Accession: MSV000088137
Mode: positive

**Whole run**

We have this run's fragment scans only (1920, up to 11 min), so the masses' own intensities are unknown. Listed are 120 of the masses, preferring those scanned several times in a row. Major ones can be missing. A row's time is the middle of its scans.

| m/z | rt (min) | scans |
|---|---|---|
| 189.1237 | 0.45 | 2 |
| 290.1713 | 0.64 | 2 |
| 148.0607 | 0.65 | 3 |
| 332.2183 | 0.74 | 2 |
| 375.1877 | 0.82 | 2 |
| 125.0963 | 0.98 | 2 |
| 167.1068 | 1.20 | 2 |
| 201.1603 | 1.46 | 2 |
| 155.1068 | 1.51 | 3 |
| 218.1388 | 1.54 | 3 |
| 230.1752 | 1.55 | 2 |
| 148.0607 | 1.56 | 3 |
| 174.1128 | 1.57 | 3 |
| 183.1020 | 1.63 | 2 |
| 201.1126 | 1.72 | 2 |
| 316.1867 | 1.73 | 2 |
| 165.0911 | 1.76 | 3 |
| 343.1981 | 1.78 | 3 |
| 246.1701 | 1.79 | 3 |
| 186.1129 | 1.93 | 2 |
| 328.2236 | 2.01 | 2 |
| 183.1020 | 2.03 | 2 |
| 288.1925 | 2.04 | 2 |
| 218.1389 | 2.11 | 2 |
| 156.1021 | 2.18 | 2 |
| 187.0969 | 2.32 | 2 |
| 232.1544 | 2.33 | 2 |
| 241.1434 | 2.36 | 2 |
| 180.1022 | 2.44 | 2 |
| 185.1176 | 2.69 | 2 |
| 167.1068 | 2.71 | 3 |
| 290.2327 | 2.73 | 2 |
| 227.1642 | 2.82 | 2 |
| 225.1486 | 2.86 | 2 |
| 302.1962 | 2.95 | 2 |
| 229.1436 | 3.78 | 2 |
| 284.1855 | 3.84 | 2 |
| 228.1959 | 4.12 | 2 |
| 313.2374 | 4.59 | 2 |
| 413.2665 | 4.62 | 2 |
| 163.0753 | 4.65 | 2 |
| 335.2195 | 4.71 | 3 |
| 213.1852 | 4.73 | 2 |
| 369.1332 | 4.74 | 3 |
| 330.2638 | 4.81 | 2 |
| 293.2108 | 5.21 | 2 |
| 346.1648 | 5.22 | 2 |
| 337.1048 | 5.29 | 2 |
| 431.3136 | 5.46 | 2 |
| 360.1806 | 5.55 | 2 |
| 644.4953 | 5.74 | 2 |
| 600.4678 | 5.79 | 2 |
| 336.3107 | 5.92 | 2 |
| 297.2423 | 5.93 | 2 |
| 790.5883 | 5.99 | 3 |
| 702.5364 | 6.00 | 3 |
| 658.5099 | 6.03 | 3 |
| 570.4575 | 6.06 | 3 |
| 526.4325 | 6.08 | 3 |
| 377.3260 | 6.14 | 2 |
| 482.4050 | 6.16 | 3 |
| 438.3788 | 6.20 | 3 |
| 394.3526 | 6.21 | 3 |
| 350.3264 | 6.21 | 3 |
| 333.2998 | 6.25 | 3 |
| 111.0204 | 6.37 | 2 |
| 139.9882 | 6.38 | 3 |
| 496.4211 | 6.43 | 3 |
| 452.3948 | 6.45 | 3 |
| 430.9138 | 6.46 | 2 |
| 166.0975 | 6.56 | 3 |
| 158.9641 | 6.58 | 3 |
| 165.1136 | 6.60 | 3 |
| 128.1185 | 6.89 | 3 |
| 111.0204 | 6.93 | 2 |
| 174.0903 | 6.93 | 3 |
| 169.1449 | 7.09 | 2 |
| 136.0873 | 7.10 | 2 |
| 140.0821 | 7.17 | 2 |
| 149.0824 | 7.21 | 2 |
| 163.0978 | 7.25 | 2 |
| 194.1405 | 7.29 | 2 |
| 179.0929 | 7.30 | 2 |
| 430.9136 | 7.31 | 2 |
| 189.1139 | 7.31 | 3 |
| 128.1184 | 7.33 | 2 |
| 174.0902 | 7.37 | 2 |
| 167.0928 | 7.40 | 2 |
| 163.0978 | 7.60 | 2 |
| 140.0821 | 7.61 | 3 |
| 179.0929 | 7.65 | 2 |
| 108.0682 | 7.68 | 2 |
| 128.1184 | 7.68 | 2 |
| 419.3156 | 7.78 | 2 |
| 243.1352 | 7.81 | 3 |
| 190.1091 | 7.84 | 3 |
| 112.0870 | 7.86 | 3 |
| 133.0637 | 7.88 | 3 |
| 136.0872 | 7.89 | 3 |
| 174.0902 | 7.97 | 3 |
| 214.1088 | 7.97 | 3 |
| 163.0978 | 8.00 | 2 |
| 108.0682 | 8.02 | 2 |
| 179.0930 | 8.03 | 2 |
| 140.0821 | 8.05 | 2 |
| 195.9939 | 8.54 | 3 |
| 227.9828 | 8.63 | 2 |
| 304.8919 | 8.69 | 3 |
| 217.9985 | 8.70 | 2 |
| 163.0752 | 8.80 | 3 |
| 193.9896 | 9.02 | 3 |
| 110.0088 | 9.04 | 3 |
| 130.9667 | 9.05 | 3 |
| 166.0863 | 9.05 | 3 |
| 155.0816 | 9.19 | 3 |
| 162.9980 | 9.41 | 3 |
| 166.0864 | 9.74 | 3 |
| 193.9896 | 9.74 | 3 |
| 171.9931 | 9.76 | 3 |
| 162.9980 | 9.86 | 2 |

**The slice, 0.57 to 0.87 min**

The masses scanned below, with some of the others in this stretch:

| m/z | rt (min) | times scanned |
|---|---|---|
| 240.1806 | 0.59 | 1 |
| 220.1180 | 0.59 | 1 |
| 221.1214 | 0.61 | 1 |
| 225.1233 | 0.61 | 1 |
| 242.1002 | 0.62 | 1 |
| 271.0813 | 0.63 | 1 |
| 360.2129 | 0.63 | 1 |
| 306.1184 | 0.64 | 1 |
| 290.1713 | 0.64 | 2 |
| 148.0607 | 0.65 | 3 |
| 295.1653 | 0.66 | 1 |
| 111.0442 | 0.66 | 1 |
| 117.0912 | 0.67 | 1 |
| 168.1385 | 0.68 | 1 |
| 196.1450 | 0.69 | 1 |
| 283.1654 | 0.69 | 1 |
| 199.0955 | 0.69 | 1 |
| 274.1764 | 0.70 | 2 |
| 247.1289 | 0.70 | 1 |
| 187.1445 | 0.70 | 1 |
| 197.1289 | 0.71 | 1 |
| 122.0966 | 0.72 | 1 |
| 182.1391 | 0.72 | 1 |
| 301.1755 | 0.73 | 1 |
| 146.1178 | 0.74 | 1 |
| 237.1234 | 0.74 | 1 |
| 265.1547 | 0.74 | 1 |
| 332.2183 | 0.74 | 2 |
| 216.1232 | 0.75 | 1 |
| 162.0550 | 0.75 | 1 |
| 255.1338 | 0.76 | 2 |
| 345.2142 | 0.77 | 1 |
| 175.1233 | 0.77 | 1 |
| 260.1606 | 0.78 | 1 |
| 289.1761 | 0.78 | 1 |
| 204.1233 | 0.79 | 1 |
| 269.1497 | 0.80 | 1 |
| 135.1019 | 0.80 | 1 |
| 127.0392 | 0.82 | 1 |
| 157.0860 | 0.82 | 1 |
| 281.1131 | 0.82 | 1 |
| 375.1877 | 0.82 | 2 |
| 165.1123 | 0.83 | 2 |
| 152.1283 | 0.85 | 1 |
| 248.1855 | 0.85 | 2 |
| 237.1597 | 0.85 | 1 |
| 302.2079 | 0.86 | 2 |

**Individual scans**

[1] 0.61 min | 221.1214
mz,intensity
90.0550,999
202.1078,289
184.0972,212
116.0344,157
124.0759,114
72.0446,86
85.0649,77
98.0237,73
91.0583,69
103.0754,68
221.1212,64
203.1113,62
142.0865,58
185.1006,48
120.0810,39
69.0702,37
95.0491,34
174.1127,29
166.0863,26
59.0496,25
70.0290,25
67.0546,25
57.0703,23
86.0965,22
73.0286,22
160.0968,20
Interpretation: Likely pantothenic acid, CC(C)(CO)C(O)C(=O)NCCC(=O)O (C9H17NO5, [M+H]+). The selected precursor is its M+1 isotope peak.

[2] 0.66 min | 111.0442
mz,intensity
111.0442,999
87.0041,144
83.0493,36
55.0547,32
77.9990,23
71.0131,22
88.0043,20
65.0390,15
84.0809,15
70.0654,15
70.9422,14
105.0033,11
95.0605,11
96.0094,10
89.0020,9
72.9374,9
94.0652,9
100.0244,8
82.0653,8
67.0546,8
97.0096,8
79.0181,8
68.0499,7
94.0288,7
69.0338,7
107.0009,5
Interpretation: Mass differences fit CO to 83.0493, CH2O2 to 65.0390. Low-mass fragments fit 83.0493 C5H7O+, 79.0181 C5H3O+, 71.0131 C3H3O2+, 67.0546 C5H7+, 65.0390 C5H5+, 55.0547 C4H7+.

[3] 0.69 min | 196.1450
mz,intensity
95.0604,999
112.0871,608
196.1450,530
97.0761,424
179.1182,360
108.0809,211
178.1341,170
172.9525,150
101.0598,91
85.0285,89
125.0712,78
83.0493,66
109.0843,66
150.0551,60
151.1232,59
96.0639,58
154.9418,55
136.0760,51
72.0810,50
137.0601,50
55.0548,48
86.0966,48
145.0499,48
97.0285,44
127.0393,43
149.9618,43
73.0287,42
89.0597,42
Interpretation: C10H18N3O+; most likely C10H17N3O as [M+H]+. No structure assigned. Likely class: Fatty Acyls.
Fragment ions:
  55.0548 C4H7+
  72.0810 C4H10N+
  83.0493 C5H7O+
  86.0966 C5H12N+
  95.0604 C5H7N2+
  97.0761 C5H9N2+ loss of C5H9NO
  108.0809 C7H10N+ loss of C3H8N2O
  112.0871 C5H10N3+ loss of C5H8O
  125.0712 C6H9N2O+ loss of C4H9N
  136.0760 C8H10NO+ loss of C2H8N2
  151.1232 C9H15N2+ loss of CH3NO
  178.1341 C10H16N3+ loss of H2O
  179.1182 C10H15N2O+ loss of NH3
  196.1450 C10H18N3O+ precursor

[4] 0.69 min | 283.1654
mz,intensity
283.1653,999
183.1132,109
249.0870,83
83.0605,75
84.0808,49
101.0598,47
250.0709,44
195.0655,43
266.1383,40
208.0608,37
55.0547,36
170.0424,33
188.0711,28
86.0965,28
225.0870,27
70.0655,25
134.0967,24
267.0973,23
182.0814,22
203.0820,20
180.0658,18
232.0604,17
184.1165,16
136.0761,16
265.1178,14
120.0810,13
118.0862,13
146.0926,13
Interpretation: Ion formula probably C14H23N2O4+. A better scan would help confirm this.
Fragment ions:
  55.0547 C4H7+
  70.0655 C4H8N+
  83.0605 C4H7N2+
  84.0808 C5H10N+
  86.0965 C5H12N+
  101.0598 C5H9O2+
  118.0862 C5H12NO2+
  120.0810 C8H10N+
  134.0967 C9H12N+
  136.0761 C8H10NO+
  180.0658 C9H10NO3+
  182.0814 C9H12NO3+
  183.1132 C9H15N2O2+
  188.0711 C11H10NO2+
  195.0655 C10H11O4+ loss of C4H12N2
  203.0820 C11H11N2O2+
  225.0870 C10H13N2O4+ loss of C4H10
  266.1383 C14H20NO4+ loss of NH3
  283.1653 C14H23N2O4+ precursor

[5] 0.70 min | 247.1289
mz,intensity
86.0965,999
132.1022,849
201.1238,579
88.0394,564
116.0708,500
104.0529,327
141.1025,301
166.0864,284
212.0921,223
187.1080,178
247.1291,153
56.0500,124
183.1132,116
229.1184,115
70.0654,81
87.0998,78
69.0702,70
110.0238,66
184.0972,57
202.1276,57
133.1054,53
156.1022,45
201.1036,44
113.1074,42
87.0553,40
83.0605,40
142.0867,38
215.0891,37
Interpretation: [M+H]+, C10H18N2O5, CC(C)CC(NC(=O)C(N)CC(=O)O)C(=O)O, aspartylleucine [level 2] No standard was run, so an isomer is possible. (Organic acids and derivatives > Carboxylic acids and derivatives).
Fragment ions:
  56.0500 C3H6N+
  69.0702 C5H9+
  70.0654 C4H8N+
  86.0965 C5H12N+
  87.0553 C3H7N2O+
  88.0394 C3H6NO2+
  110.0238 C5H4NO2+
  113.1074 C6H13N2+
  116.0708 C5H10NO2+
  132.1022 C6H14NO2+
  141.1025 C7H13N2O+
  156.1022 C8H14NO2+ loss of C2H5NO3
  166.0864 C9H12NO2+
  183.1132 C9H15N2O2+ loss of CH2O2 + H2O
  184.0972 C9H14NO3+ loss of CH5NO2
  187.1080 C8H15N2O3+ loss of C2H4O2
  201.1238 C9H17N2O3+ loss of CH2O2
  212.0921 C10H14NO4+ loss of H2O + NH3
  229.1184 C10H17N2O4+ loss of H2O
  247.1291 C10H19N2O5+ precursor

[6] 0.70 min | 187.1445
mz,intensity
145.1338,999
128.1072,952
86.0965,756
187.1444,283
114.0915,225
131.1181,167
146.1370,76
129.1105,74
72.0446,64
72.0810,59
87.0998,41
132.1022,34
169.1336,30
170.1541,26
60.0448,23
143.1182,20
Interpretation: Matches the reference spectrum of N-(5-acetamidopentyl)acetamide. Formula C9H18N2O2, ion [M+H]+, structure CC(=O)NCCCCCNC(C)=O.
Fragment ions:
  60.0448 C2H6NO+
  72.0446 C3H6NO+
  72.0810 C4H10N+
  86.0965 C5H12N+
  114.0915 C6H12NO+ loss of C3H7NO
  128.1072 C7H14NO+ loss of C2H5NO
  131.1181 C6H15N2O+ loss of C3H4O
  145.1338 C7H17N2O+ loss of C2H2O
  169.1336 C9H17N2O+ loss of H2O
  187.1444 C9H19N2O2+ precursor

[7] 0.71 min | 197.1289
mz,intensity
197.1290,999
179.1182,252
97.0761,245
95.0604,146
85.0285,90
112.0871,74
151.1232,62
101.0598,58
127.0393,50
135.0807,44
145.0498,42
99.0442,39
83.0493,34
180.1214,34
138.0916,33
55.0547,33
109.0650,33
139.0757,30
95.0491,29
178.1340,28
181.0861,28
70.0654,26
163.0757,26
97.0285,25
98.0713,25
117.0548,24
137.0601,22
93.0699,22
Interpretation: Precursor ion composition C10H17N2O2+; no structure assigned.
Fragment ions:
  55.0547 C4H7+
  70.0654 C4H8N+
  83.0493 C5H7O+
  85.0285 C4H5O2+
  93.0699 C7H9+
  95.0491 C6H7O+
  95.0604 C5H7N2+
  97.0285 C5H5O2+
  97.0761 C5H9N2+
  99.0442 C5H7O2+ loss of C5H10N2
  101.0598 C5H9O2+ loss of C5H8N2
  109.0650 C7H9O+ loss of C3H8N2O
  135.0807 C9H11O+ loss of CH6N2O
  137.0601 C8H9O2+ loss of C2H8N2
  138.0916 C8H12NO+ loss of C2H5NO
  139.0757 C8H11O2+ loss of C2H6N2
  151.1232 C9H15N2+ loss of CH2O2
  179.1182 C10H15N2O+ loss of H2O
  197.1290 C10H17N2O2+ precursor

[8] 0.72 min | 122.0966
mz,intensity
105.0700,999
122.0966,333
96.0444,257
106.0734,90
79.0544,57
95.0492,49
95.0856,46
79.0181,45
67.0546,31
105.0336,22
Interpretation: The ion is C8H12N+.
Fragment ions:
  79.0544 C6H7+ loss of C2H5N
  95.0856 C7H11+ loss of HCN
  105.0700 C8H9+ loss of NH3
  122.0966 C8H12N+ precursor

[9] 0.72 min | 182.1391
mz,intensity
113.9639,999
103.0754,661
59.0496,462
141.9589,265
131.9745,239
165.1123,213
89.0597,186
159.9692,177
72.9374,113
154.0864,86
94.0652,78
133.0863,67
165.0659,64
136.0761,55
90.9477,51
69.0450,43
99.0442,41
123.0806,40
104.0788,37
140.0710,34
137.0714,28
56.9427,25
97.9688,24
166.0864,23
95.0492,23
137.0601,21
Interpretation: The ion is C7H20NO4+. Some main peaks are unassigned, so the spectrum may be mixed.

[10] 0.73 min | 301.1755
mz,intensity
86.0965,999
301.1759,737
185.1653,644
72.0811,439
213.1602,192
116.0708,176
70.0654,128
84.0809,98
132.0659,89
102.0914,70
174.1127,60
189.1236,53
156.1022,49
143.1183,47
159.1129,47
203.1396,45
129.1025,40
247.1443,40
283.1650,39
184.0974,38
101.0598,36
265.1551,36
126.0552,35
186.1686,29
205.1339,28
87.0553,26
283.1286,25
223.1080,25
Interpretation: The ion is C14H25N2O5+.
Fragment ions:
  70.0654 C4H8N+
  72.0811 C4H10N+
  84.0809 C5H10N+
  86.0965 C5H12N+
  102.0914 C5H12NO+
  116.0708 C5H10NO2+
  132.0659 C5H10NO3+
  143.1183 C7H15N2O+
  156.1022 C8H14NO2+
  159.1129 C7H15N2O2+
  174.1127 C8H16NO3+
  185.1653 C10H21N2O+
  189.1236 C8H17N2O3+
  203.1396 C9H19N2O3+ loss of C5H6O2
  213.1602 C11H21N2O2+ loss of C3H4O3
  301.1759 C14H25N2O5+ precursor

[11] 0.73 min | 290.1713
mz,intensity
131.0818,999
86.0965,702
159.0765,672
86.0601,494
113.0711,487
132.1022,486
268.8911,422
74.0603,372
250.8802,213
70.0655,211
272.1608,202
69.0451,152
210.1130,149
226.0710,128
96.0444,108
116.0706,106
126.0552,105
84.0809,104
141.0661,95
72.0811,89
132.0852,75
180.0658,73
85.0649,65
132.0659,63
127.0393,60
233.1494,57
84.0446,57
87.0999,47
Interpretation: C12H24N3O5+; most likely C12H23N3O5 as [M+H]+. No structure assigned.
Fragment ions:
  69.0451 C3H5N2+
  70.0655 C4H8N+
  72.0811 C4H10N+
  74.0603 C3H8NO+
  84.0446 C4H6NO+
  84.0809 C5H10N+
  85.0649 C5H9O+
  86.0601 C4H8NO+
  86.0965 C5H12N+
  96.0444 C5H6NO+
  113.0711 C5H9N2O+
  116.0706 C5H10NO2+
  126.0552 C6H8NO2+
  127.0393 C6H7O3+
  131.0818 C5H11N2O2+
  132.0659 C5H10NO3+
  132.1022 C6H14NO2+
  141.0661 C6H9N2O2+
  159.0765 C6H11N2O3+
  180.0658 C9H10NO3+
  210.1130 C11H16NO3+
  233.1494 C10H21N2O4+ loss of C2H3NO
  272.1608 C12H22N3O4+ loss of H2O

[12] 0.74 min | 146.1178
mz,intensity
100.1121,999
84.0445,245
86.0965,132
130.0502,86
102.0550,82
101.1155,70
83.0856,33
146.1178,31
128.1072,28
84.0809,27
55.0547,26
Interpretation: The ion is C7H16NO2+. Likely class: Carboxylic acids and derivatives.
Fragment ions:
  84.0445 C4H6NO+
  86.0965 C5H12N+ loss of C2H4O2
  100.1121 C6H14N+ loss of CH2O2
  102.0550 C4H8NO2+ loss of C3H8
  146.1178 C7H16NO2+ precursor

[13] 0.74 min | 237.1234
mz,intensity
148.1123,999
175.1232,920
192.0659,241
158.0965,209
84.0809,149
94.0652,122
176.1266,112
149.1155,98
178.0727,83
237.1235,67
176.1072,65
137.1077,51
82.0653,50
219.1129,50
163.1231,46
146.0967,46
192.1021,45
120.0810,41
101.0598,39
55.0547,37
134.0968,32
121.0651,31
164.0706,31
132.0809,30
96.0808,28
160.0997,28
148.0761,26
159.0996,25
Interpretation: The ion is C12H17N2O3+.
Possible structures for C12H18N2O4 [M+H-H2O]+ (probability):
  pyrraline, NC(CCCCn1c(C=O)ccc1CO)C(=O)O (0.15)
  none of these (0.85)
Fragment ions:
  82.0653 C5H8N+
  84.0809 C5H10N+
  94.0652 C6H8N+
  120.0810 C8H10N+
  137.1077 C8H13N2+
  146.0967 C10H12N+ loss of C2H5NO3
  148.1123 C10H14N+ loss of C2H3NO3
  158.0965 C11H12N+ loss of CH5NO3
  163.1231 C10H15N2+ loss of C2H2O3
  175.1232 C11H15N2+ loss of CH2O3
  176.1072 C11H14NO+ loss of CH3NO2
  192.0659 C10H10NO3+ loss of C2H7N
  192.1021 C11H14NO2+ loss of CH3NO
  219.1129 C12H15N2O2+ loss of H2O
  237.1235 C12H17N2O3+ precursor

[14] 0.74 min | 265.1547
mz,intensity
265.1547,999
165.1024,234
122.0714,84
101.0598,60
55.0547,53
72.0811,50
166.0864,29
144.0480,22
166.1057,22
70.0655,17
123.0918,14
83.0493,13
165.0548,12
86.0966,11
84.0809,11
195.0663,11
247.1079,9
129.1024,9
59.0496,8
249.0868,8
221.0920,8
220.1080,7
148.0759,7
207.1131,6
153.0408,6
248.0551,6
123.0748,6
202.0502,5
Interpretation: The ion is C14H21N2O3+.
Fragment ions:
  55.0547 C4H7+
  70.0655 C4H8N+
  72.0811 C4H10N+
  83.0493 C5H7O+
  84.0809 C5H10N+
  86.0966 C5H12N+
  101.0598 C5H9O2+
  123.0918 C7H11N2+
  165.0548 C9H9O3+
  165.1024 C9H13N2O+
  166.0864 C9H12NO2+ loss of C5H9NO
  265.1547 C14H21N2O3+ precursor

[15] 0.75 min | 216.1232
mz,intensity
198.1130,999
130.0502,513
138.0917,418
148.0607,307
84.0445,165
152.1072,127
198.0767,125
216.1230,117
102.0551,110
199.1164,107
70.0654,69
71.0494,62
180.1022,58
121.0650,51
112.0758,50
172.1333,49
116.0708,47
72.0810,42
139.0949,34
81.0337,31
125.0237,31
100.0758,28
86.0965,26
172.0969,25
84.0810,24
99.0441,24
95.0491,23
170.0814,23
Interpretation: C10H18NO4+; most likely C10H17NO4 as [M+H]+. No structure assigned.
Possible structures for C10H17NO4 [M+H]+ (probability):
  2-(cyclopentylamino)pentanedioic acid, O=C(O)CCC(NC1CCCC1)C(=O)O (0.19)
  none of these (0.81)
Fragment ions:
  70.0654 C4H8N+
  71.0494 C4H7O+
  72.0810 C4H10N+
  84.0445 C4H6NO+
  102.0551 C4H8NO2+
  112.0758 C6H10NO+
  116.0708 C5H10NO2+
  121.0650 C8H9O+
  130.0502 C5H8NO3+ loss of C5H10O
  138.0917 C8H12NO+ loss of C2H6O3
  148.0607 C5H10NO4+ loss of C5H8
  152.1072 C9H14NO+ loss of CH2O2 + H2O
  172.1333 C9H18NO2+ loss of CO2
  180.1022 C10H14NO2+ loss of 2 H2O
  198.1130 C10H16NO3+ loss of H2O
  216.1230 C10H18NO4+ precursor

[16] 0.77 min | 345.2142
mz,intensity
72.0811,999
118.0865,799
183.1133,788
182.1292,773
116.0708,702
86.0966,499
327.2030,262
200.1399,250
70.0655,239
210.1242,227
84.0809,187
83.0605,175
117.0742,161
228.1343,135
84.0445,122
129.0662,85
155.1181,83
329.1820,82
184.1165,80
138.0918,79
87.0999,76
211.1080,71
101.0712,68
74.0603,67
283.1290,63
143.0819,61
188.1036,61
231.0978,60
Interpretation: Tentatively Gln-Val-Val, CC(C)C(NC(=O)C(NC(=O)C(N)CCC(N)=O)C(C)C)C(=O)O or a related isomer (C15H28N4O5, [M+H]+).
Possible structures for C15H28N4O5 [M+H]+ (probability):
  Gln-Val-Val, CC(C)C(NC(=O)C(NC(=O)C(N)CCC(N)=O)C(C)C)C(=O)O (0.39)
  none of these (0.61)
Fragment ions:
  70.0655 C4H8N+
  72.0811 C4H10N+
  74.0603 C3H8NO+
  83.0605 C4H7N2+
  84.0445 C4H6NO+
  84.0809 C5H10N+
  86.0966 C5H12N+
  101.0712 C4H9N2O+
  116.0708 C5H10NO2+
  118.0865 C5H12NO2+
  129.0662 C5H9N2O2+
  138.0918 C8H12NO+
  143.0819 C6H11N2O2+
  155.1181 C8H15N2O+
  182.1292 C9H16N3O+
  183.1133 C9H15N2O2+
  188.1036 C7H14N3O3+
  200.1399 C9H18N3O2+
  210.1242 C10H16N3O2+
  211.1080 C10H15N2O3+
  228.1343 C10H18N3O3+
  231.0978 C9H15N2O5+
  327.2030 C15H27N4O4+ loss of H2O
  329.1820 C14H25N4O5+ loss of CH4

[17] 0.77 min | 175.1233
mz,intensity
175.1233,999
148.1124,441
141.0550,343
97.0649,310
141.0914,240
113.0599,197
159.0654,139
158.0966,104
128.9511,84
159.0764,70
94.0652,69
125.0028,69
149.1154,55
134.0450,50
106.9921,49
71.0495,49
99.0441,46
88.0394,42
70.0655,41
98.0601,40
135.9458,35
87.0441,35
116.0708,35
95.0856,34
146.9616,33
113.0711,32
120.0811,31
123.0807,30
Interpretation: Ion formula probably C11H15N2+. A better scan would help confirm this.

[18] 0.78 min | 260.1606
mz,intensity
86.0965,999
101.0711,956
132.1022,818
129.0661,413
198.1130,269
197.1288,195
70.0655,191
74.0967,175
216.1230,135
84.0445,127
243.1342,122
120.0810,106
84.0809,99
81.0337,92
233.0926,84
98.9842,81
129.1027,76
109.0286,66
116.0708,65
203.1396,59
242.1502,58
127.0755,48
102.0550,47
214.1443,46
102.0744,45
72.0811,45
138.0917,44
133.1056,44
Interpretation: C11H22N3O4+; most likely C11H21N3O4 as [M+H]+. No structure assigned. Likely class: Carboxylic acids and derivatives.
Fragment ions:
  70.0655 C4H8N+
  72.0811 C4H10N+
  74.0967 C4H12N+
  81.0337 C5H5O+
  84.0445 C4H6NO+
  84.0809 C5H10N+
  86.0965 C5H12N+
  101.0711 C4H9N2O+
  102.0550 C4H8NO2+
  109.0286 C6H5O2+
  116.0708 C5H10NO2+
  120.0810 C8H10N+
  127.0755 C7H11O2+
  129.0661 C5H9N2O2+
  129.1027 C6H13N2O+
  132.1022 C6H14NO2+
  138.0917 C8H12NO+
  197.1288 C10H17N2O2+ loss of CH5NO2
  198.1130 C10H16NO3+ loss of CH6N2O
  203.1396 C9H19N2O3+ loss of C2H3NO
  216.1230 C10H18NO4+ loss of CH4N2
  242.1502 C11H20N3O3+ loss of H2O
  243.1342 C11H19N2O4+ loss of NH3

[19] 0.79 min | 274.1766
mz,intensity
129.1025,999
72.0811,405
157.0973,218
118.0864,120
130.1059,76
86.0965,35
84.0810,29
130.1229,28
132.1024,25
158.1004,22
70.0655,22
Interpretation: C12H24N3O4+; most likely C12H23N3O4 as [M+H]+. No structure assigned.
Possible structures for C12H23N3O4 [M+H]+ (probability):
  Gly-Val-Val, CC(C)C(NC(=O)C(NC(=O)CN)C(C)C)C(=O)O (0.45)
  Val-Gly-Val, CC(C)C(N)C(=O)NCC(=O)NC(C(=O)O)C(C)C (0.05)
  none of these (0.50)
Fragment ions:
  72.0811 C4H10N+
  118.0864 C5H12NO2+
  129.1025 C6H13N2O+
  157.0973 C7H13N2O2+

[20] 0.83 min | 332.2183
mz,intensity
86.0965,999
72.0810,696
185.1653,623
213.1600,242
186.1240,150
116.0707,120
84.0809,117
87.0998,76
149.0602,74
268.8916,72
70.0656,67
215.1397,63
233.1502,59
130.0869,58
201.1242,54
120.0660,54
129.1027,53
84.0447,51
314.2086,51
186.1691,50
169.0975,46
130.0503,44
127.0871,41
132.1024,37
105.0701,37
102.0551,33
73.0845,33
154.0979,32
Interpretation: C15H30N3O5+; most likely C15H29N3O5 as [M+H]+. No structure assigned.
Possible structures for C15H29N3O5 [M+H]+ (probability):
  Leu-Val-Thr, CC(C)CC(N)C(=O)NC(C(=O)NC(C(=O)O)C(C)O)C(C)C (0.09)
  Ile-Val-Thr, CCC(C)C(N)C(=O)NC(C(=O)NC(C(=O)O)C(C)O)C(C)C (0.03)
  none of these (0.88)
Fragment ions:
  70.0656 C4H8N+
  72.0810 C4H10N+
  84.0447 C4H6NO+
  84.0809 C5H10N+
  86.0965 C5H12N+
  116.0707 C5H10NO2+
  120.0660 C4H10NO3+
  127.0871 C6H11N2O+
  129.1027 C6H13N2O+
  130.0503 C5H8NO3+
  130.0869 C6H12NO2+
  149.0602 C9H9O2+
  169.0975 C8H13N2O2+
  185.1653 C10H21N2O+
  186.1240 C8H16N3O2+
  201.1242 C9H17N2O3+
  213.1600 C11H21N2O2+
  215.1397 C10H19N2O3+
  233.1502 C10H21N2O4+ loss of C5H9NO
  314.2086 C15H28N3O4+ loss of H2O

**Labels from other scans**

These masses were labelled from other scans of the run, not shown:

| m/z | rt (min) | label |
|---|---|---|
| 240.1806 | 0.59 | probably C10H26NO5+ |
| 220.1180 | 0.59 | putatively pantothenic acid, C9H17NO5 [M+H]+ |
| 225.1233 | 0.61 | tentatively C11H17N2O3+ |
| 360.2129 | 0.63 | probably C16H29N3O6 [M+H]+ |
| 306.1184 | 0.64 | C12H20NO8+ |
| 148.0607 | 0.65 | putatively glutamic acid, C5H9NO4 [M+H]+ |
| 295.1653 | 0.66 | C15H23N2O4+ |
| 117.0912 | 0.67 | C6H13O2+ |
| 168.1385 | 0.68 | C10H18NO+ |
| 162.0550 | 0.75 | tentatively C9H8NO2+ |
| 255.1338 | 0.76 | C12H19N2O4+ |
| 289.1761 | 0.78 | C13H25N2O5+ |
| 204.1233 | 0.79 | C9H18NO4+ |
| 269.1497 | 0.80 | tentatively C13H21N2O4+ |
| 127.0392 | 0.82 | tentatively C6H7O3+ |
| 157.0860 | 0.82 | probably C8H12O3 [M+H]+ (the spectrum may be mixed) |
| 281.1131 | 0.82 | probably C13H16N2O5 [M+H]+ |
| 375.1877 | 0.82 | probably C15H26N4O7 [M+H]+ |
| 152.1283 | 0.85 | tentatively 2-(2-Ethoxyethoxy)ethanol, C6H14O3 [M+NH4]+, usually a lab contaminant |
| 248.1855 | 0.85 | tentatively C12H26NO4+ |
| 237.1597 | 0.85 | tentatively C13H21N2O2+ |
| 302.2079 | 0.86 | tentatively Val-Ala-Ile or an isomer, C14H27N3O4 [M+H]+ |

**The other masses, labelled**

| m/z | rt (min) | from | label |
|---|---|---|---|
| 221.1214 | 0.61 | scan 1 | perhaps an isotope peak of C9H18NO5+ |
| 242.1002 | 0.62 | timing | probably [M+Na]+ of the molecule that gives 220.1180 (putatively pantothenic acid) |
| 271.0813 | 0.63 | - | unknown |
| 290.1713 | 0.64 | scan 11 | probably C12H23N3O5 [M+H]+ |
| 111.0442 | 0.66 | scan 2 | unknown |
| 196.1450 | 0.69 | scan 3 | probably C10H17N3O [M+H]+ |
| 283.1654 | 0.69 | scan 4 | tentatively C14H23N2O4+ |
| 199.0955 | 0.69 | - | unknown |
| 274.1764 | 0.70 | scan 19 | probably C12H23N3O4 [M+H]+ |
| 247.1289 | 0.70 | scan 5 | putatively aspartylleucine or an isomer, C10H18N2O5 [M+H]+ |
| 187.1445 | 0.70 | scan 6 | putatively N-(5-acetamidopentyl)acetamide, C9H18N2O2 [M+H]+ |
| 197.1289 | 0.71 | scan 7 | C10H17N2O2+ |
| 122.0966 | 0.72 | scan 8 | C8H12N+ |
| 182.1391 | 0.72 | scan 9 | probably C7H20NO4+ (the spectrum may be mixed) |
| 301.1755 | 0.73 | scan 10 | C14H25N2O5+ |
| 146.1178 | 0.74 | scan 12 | C7H16NO2+ |
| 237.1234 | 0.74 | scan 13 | C12H17N2O3+ |
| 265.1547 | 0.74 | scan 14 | C14H21N2O3+ |
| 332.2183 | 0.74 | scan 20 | probably C15H29N3O5 [M+H]+ |
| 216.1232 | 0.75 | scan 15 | probably C10H17NO4 [M+H]+ |
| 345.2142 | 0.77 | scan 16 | tentatively Gln-Val-Val or an isomer, C15H28N4O5 [M+H]+ |
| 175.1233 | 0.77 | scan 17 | tentatively C11H15N2+ |
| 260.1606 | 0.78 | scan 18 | probably C11H21N3O4 [M+H]+ |
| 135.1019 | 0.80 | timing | probably [M+H]+ of the molecule that gives 152.1283 (tentatively 2-(2-Ethoxyethoxy)ethanol), usually a lab contaminant |
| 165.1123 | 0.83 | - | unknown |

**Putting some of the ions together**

- At 0.59 min, 2 masses probably come from one molecule, putatively pantothenic acid (C9H17NO5): 220.1180 [M+H]+ and 242.1002 [M+Na]+.
- At 0.85 min, 2 masses probably come from one molecule, tentatively 2-(2-Ethoxyethoxy)ethanol (C6H14O3), usually a lab contaminant: 152.1283 [M+NH4]+ and 135.1019 [M+H]+.